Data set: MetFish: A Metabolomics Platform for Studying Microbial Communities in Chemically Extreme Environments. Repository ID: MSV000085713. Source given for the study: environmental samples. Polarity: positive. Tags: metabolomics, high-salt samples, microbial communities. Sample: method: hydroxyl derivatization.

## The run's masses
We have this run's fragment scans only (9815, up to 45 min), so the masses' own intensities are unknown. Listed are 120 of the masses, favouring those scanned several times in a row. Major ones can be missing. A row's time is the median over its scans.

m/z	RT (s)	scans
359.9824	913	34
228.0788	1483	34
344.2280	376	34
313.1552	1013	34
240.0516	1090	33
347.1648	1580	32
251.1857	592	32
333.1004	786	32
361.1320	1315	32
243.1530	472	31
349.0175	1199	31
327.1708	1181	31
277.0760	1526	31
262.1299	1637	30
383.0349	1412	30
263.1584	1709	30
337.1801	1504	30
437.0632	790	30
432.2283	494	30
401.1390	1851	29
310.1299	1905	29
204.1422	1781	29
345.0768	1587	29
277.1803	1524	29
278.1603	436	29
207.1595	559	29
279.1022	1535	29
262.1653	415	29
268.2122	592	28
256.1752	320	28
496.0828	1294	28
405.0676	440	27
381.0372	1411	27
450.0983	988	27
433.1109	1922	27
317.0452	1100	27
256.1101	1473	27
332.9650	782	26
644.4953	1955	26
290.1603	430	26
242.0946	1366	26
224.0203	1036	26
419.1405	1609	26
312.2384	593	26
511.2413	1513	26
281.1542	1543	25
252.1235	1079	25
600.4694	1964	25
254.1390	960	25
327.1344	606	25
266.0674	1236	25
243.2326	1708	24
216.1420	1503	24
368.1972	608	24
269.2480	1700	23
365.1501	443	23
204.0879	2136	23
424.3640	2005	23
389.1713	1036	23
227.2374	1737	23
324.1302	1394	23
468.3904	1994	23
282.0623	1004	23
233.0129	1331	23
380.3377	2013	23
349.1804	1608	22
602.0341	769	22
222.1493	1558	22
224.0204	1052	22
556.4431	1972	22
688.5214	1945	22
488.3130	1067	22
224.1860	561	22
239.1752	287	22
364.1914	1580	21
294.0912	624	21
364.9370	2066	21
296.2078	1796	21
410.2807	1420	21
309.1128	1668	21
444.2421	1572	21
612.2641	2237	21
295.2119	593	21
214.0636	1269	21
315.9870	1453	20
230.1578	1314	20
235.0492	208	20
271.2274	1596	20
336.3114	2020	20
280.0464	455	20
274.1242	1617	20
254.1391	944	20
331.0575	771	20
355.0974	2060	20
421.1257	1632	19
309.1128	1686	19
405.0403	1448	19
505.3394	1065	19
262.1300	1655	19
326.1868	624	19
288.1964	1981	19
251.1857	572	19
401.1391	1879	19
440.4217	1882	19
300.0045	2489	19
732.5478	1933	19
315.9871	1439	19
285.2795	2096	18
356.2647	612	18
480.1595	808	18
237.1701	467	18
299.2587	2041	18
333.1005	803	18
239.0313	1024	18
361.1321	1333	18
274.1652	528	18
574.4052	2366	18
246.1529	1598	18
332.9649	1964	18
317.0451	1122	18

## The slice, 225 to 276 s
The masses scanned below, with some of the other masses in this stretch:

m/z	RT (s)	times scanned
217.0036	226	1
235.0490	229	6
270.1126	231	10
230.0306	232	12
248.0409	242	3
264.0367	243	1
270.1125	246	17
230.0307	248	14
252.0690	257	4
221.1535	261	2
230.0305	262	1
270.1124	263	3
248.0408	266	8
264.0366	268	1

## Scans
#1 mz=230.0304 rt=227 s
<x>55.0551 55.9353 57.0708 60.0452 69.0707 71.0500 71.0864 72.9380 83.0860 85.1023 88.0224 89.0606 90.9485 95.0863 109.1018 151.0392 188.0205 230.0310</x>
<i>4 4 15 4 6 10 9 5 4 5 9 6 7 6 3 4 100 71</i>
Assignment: Formula candidates: C8H8NO7+, score 0.30. Neutral losses: C2H2O to 188.0205. Small ions: 71.0500 C4H7O+.

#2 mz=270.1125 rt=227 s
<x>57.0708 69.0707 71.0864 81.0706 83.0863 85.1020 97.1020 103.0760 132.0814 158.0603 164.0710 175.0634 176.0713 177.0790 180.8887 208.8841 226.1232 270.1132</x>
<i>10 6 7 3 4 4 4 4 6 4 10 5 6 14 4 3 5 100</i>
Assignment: The ion is C16H16NO3+. A better scan would help confirm this. Estimated probability 0.97.

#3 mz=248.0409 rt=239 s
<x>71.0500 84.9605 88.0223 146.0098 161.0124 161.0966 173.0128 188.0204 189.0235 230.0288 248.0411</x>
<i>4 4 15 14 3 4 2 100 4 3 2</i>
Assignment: Formula candidates: C8H10NO8+, score 0.90. The first would be C8H9NO8 as [M+H]+. Neutral losses: C2H4O2 to 188.0204.

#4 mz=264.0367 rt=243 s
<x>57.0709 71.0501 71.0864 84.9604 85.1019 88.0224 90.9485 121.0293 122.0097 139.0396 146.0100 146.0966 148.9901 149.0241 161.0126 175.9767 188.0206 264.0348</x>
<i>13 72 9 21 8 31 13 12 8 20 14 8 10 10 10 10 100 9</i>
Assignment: Formula candidates: C9H14NO4S2+, score 0.62. The first would be C9H13NO4S2 as [M+H]+. Under C9H14NO4S2+: fragments: 188.0206 C7H10NOS2+, 139.0396 C7H7O3+, 88.0224 C3H6NS+, 71.0501 C4H7O+.

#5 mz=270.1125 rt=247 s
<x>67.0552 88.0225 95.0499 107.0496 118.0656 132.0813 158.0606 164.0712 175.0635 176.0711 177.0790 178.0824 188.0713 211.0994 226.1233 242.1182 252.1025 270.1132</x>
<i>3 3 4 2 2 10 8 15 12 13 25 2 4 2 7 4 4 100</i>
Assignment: Peaks explained: 176.0711 C10H10NO2+, 164.0712 C9H10NO2+, 132.0813 C9H10N+. The ion is C16H16NO3+. Estimated probability 0.99.

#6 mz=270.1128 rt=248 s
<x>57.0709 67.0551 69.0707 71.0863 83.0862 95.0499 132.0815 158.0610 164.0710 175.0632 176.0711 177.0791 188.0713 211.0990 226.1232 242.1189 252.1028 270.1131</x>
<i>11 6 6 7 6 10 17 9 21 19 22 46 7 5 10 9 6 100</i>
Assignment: Peaks explained: 176.0711 C10H10NO2+, 164.0710 C9H10NO2+, 132.0815 C9H10N+. The ion is C16H16NO3+. Estimated probability 0.99.

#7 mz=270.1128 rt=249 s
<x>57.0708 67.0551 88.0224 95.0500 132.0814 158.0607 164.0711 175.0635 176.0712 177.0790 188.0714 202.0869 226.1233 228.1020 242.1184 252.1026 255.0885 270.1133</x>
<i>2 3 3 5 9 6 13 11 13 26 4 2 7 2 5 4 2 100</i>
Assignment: The ion is C16H16NO3+. Estimated probability 0.99.

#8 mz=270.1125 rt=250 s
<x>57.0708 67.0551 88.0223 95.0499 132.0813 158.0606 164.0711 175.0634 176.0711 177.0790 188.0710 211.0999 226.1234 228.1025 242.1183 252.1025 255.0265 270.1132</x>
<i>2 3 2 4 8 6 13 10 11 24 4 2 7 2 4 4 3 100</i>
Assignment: The ion is C16H16NO3+. Estimated probability 0.99.

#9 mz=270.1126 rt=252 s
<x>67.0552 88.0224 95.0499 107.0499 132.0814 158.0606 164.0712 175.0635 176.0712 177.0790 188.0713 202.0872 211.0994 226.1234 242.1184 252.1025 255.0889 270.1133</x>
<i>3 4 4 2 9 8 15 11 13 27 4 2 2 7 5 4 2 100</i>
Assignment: The ion is C16H16NO3+. Estimated probability 0.99.

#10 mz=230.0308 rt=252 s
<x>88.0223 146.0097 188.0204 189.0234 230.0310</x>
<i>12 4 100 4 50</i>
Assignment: Fragment formulas: 188.0204 C7H10NOS2+, 88.0223 C3H6NS+. Ion formula probably C9H12NO2S2+. Estimated probability 0.53.

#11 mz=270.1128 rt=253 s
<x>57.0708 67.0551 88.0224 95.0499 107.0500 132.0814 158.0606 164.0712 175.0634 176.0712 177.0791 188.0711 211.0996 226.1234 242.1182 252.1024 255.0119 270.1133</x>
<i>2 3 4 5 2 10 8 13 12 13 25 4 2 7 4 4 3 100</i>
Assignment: Fragments: 176.0712 C10H10NO2+, 164.0712 C9H10NO2+, 132.0814 C9H10N+. The ion is C16H16NO3+. Estimated probability 0.99.

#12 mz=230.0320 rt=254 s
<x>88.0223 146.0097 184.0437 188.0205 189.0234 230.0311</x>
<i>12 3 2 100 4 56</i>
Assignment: Ion formula probably C9H12NO2S2+. Estimated probability 0.53.
Ranked candidates for C9H11NO2S2 [M+H]+:
- CC(=O)C(C(C)=O)=C1SCC(=S)N1C (in silico): 0.13
- other: 0.87

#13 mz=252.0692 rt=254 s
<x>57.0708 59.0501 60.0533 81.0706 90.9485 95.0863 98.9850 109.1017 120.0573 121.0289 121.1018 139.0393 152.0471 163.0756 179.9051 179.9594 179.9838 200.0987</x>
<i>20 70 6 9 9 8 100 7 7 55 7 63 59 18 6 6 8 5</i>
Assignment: The ion is C12H14NO3S+. A better scan would help confirm this. Estimated probability 0.95.

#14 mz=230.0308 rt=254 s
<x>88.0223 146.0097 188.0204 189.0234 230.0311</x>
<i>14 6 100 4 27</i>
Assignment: Ion formula probably C9H12NO2S2+. Estimated probability 0.53.
Ranked candidates for C9H11NO2S2 [M+H]+:
- CC(=O)C(C(C)=O)=C1SCC(=S)N1C (in silico): 0.13
- other: 0.87

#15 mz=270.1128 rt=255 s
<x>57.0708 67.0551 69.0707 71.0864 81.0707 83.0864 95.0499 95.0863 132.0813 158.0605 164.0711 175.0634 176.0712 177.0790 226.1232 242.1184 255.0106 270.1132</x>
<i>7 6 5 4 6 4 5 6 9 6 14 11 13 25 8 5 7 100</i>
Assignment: The ion is C16H16NO3+. Estimated probability 0.99.

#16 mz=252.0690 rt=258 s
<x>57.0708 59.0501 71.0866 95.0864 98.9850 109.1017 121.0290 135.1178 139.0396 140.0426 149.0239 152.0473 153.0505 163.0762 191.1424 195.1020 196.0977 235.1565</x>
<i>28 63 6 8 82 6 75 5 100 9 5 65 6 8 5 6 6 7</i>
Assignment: Ion formula probably C12H14NO3S+. A better scan would help confirm this. Estimated probability 0.89.

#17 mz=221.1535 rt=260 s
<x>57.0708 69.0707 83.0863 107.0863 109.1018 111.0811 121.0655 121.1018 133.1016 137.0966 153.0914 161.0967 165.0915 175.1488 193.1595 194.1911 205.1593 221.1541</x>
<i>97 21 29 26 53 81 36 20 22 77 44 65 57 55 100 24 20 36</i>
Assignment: The ion is C14H21O2+. Estimated probability 1.00.

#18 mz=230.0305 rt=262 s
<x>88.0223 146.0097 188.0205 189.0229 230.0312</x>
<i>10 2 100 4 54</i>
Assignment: Ion formula probably C9H12NO2S2+. Estimated probability 0.53.
Ranked candidates for C9H11NO2S2 [M+H]+:
- CC(=O)C(C(C)=O)=C1SCC(=S)N1C (in silico): 0.13
- other: 0.87

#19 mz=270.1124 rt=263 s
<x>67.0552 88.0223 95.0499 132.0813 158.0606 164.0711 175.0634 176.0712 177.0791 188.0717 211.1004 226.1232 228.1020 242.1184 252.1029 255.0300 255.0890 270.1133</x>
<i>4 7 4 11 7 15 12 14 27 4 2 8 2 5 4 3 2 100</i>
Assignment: Assigned ions: 176.0712 C10H10NO2+, 164.0711 C9H10NO2+. The ion is C16H16NO3+. Estimated probability 0.99.

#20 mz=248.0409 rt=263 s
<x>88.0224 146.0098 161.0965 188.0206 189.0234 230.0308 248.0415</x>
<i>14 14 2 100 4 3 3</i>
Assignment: Best formula C8H9NO8 as [M+H]+; not identified further.

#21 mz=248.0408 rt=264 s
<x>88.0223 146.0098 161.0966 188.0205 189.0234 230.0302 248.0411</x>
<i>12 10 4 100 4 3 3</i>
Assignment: Formula only (level 4): C8H9NO8, [M+H]+.

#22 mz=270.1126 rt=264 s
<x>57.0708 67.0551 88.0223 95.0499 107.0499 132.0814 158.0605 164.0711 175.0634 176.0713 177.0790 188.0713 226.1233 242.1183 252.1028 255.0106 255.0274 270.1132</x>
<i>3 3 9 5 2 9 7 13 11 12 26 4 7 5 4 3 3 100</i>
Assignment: The ion is C16H16NO3+. Estimated probability 0.99.

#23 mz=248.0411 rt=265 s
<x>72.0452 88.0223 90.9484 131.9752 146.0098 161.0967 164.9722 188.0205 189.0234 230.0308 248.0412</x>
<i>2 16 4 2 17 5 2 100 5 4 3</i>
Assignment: Formula candidates: C8H10NO8+, score 0.85. The first would be C8H9NO8 as [M+H]+. Under C8H10NO8+: assigned ions: 188.0205 C6H6NO6+, 146.0098 C4H4NO5+. Neutral losses: C2H4O2 to 188.0205.

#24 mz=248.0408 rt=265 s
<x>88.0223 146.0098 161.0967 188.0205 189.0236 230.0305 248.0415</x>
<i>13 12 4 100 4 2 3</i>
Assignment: Assigned ions: 188.0205 C6H6NO6+, 146.0098 C4H4NO5+. Ion C8H10NO8+; neutral C8H9NO8, RDBE 5; structure open.

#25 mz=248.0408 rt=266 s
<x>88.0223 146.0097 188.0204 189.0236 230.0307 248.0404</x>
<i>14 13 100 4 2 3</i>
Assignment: Best formula C8H9NO8 as [M+H]+; not identified further.

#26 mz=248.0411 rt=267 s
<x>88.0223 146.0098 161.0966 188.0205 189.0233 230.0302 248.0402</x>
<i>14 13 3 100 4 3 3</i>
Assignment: Formula candidates: C8H10NO8+, score 0.82. The first would be C8H9NO8 as [M+H]+. Neutral losses: C2H4O2 to 188.0205.

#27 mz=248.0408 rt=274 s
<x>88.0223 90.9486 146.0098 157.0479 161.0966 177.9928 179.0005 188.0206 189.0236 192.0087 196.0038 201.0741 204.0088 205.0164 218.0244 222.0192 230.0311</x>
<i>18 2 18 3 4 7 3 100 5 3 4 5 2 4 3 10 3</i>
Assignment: Formula candidates: C8H10NO8+, score 0.70. The first would be C8H9NO8 as [M+H]+. Under C8H10NO8+: fragment formulas: 188.0206 C6H6NO6+, 146.0098 C4H4NO5+. Neutral losses: C2H4O2 to 188.0206.

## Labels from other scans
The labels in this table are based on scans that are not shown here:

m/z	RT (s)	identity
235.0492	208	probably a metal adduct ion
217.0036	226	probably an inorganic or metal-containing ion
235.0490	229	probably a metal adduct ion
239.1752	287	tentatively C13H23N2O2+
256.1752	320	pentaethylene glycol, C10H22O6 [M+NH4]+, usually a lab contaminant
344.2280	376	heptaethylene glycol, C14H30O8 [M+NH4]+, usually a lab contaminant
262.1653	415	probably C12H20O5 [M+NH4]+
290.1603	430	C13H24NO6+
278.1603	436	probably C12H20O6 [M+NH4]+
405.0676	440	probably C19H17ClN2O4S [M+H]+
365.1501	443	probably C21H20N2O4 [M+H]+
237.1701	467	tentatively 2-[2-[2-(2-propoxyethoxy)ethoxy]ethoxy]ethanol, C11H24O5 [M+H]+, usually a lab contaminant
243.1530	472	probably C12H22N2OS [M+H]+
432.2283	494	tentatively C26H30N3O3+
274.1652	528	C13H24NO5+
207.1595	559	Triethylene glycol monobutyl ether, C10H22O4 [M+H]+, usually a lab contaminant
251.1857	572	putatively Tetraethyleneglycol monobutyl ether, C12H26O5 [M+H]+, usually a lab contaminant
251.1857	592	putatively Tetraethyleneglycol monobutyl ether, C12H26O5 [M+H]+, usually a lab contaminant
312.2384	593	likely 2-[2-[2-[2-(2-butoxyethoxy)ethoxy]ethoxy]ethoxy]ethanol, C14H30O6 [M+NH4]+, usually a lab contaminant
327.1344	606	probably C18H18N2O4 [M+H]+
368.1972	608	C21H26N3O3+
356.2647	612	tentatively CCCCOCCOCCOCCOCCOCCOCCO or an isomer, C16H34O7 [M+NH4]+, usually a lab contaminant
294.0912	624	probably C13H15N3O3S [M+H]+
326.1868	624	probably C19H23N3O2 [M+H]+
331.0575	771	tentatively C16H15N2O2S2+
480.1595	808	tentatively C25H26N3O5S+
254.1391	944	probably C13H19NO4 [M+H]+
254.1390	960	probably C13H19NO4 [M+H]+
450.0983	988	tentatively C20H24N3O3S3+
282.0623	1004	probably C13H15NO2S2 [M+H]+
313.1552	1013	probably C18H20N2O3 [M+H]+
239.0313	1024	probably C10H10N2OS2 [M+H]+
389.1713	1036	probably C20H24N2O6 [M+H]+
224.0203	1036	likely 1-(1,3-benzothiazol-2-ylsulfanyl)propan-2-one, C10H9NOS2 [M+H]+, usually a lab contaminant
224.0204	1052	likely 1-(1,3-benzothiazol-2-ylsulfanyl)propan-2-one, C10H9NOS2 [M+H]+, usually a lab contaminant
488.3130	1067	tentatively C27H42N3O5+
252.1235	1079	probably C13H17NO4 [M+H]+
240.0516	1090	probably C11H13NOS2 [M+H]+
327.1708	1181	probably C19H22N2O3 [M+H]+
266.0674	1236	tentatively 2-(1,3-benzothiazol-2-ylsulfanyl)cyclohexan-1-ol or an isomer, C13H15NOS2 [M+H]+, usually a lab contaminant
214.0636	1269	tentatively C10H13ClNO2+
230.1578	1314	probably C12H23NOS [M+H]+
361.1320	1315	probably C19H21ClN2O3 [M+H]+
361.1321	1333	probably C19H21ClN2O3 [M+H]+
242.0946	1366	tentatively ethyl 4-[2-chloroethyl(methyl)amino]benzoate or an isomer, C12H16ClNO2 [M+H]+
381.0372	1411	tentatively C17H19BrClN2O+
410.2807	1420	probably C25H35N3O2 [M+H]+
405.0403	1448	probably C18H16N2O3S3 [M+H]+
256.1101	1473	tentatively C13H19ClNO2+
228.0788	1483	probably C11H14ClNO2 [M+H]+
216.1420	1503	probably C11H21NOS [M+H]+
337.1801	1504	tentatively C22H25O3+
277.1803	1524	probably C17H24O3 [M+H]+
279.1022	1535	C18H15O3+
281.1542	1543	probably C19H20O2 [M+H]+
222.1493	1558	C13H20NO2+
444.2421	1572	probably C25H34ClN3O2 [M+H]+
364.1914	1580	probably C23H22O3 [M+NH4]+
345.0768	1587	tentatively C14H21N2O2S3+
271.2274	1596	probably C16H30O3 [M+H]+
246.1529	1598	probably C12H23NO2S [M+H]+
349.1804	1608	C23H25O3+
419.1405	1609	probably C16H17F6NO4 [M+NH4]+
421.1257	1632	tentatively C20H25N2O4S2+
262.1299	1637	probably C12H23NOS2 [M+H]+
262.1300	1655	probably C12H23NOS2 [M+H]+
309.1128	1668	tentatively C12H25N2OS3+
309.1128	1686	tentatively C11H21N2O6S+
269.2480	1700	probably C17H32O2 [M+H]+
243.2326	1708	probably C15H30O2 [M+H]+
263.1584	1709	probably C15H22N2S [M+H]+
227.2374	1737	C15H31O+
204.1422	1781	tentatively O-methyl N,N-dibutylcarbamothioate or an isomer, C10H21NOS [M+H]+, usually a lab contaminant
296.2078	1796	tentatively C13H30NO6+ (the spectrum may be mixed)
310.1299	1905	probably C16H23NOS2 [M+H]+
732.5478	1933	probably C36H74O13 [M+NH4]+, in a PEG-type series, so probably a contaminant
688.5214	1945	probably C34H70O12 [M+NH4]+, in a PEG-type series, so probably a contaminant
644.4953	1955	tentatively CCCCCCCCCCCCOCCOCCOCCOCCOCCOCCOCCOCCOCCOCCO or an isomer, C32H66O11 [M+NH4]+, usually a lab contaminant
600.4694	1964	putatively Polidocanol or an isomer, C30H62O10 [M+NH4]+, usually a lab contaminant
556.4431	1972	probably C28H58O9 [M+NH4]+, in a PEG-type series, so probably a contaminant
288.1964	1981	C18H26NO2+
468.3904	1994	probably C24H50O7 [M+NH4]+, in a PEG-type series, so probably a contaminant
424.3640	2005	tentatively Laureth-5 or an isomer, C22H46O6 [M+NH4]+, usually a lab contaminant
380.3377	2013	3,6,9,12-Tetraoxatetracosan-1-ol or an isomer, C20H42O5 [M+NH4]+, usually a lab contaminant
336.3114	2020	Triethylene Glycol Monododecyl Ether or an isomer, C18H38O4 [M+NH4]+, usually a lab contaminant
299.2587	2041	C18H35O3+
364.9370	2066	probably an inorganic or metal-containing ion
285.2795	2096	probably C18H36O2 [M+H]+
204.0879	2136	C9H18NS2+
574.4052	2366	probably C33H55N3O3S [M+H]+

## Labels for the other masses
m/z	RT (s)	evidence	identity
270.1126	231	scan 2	probably C16H16NO3+
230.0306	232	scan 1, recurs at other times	no label (perhaps background, or a peak's tail)
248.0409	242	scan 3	no label
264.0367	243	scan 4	no label
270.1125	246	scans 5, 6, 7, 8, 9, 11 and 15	C16H16NO3+
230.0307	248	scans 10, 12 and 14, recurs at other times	tentatively C9H12NO2S2+ (perhaps background, or a peak's tail)
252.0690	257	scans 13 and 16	probably C12H14NO3S+
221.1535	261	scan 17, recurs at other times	C14H21O2+ (perhaps background, or a peak's tail)
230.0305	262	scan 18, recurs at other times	tentatively C9H12NO2S2+ (perhaps background, or a peak's tail)
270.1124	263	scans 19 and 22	C16H16NO3+
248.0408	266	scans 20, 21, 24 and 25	probably C8H9NO8 [M+H]+
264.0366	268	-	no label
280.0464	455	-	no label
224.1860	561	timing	probably [M+NH4]+ of the molecule that gives 207.1595 (Triethylene glycol monobutyl ether), usually a lab contaminant
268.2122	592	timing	probably [M+NH4]+ of the molecule that gives 251.1857 (putatively Tetraethyleneglycol monobutyl ether), usually a lab contaminant
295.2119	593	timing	probably [M+H]+ of the molecule that gives 312.2384 (C14H30O6), usually a lab contaminant
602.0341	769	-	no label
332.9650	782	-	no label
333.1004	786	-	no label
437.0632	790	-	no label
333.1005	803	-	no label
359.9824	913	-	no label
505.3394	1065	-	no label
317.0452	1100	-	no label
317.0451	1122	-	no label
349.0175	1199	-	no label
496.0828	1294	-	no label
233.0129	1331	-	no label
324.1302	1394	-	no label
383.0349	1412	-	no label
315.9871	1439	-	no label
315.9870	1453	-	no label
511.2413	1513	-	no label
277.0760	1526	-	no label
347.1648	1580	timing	probably [M+H]+ of the molecule that gives 364.1914 (C23H22O3)
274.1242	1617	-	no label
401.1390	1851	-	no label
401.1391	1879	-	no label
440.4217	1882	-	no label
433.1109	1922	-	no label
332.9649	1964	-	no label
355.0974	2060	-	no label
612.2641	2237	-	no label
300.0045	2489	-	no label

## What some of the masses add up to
- At 559 s, 2 masses probably come from one molecule, Triethylene glycol monobutyl ether (C10H22O4), usually a lab contaminant: 207.1595 [M+H]+ and 224.1860 [M+NH4]+.
- At 592 s, 2 masses probably come from one molecule, putatively Tetraethyleneglycol monobutyl ether (C12H26O5), usually a lab contaminant: 251.1857 [M+H]+ and 268.2122 [M+NH4]+.
- At 593 s, 2 masses probably come from one molecule, likely 2-[2-[2-[2-(2-butoxyethoxy)ethoxy]ethoxy]ethoxy]ethanol (C14H30O6), usually a lab contaminant: 312.2384 [M+NH4]+ and 295.2119 [M+H]+.
- At 1580 s, 2 masses probably come from one molecule, C23H22O3: 364.1914 [M+NH4]+ and 347.1648 [M+H]+.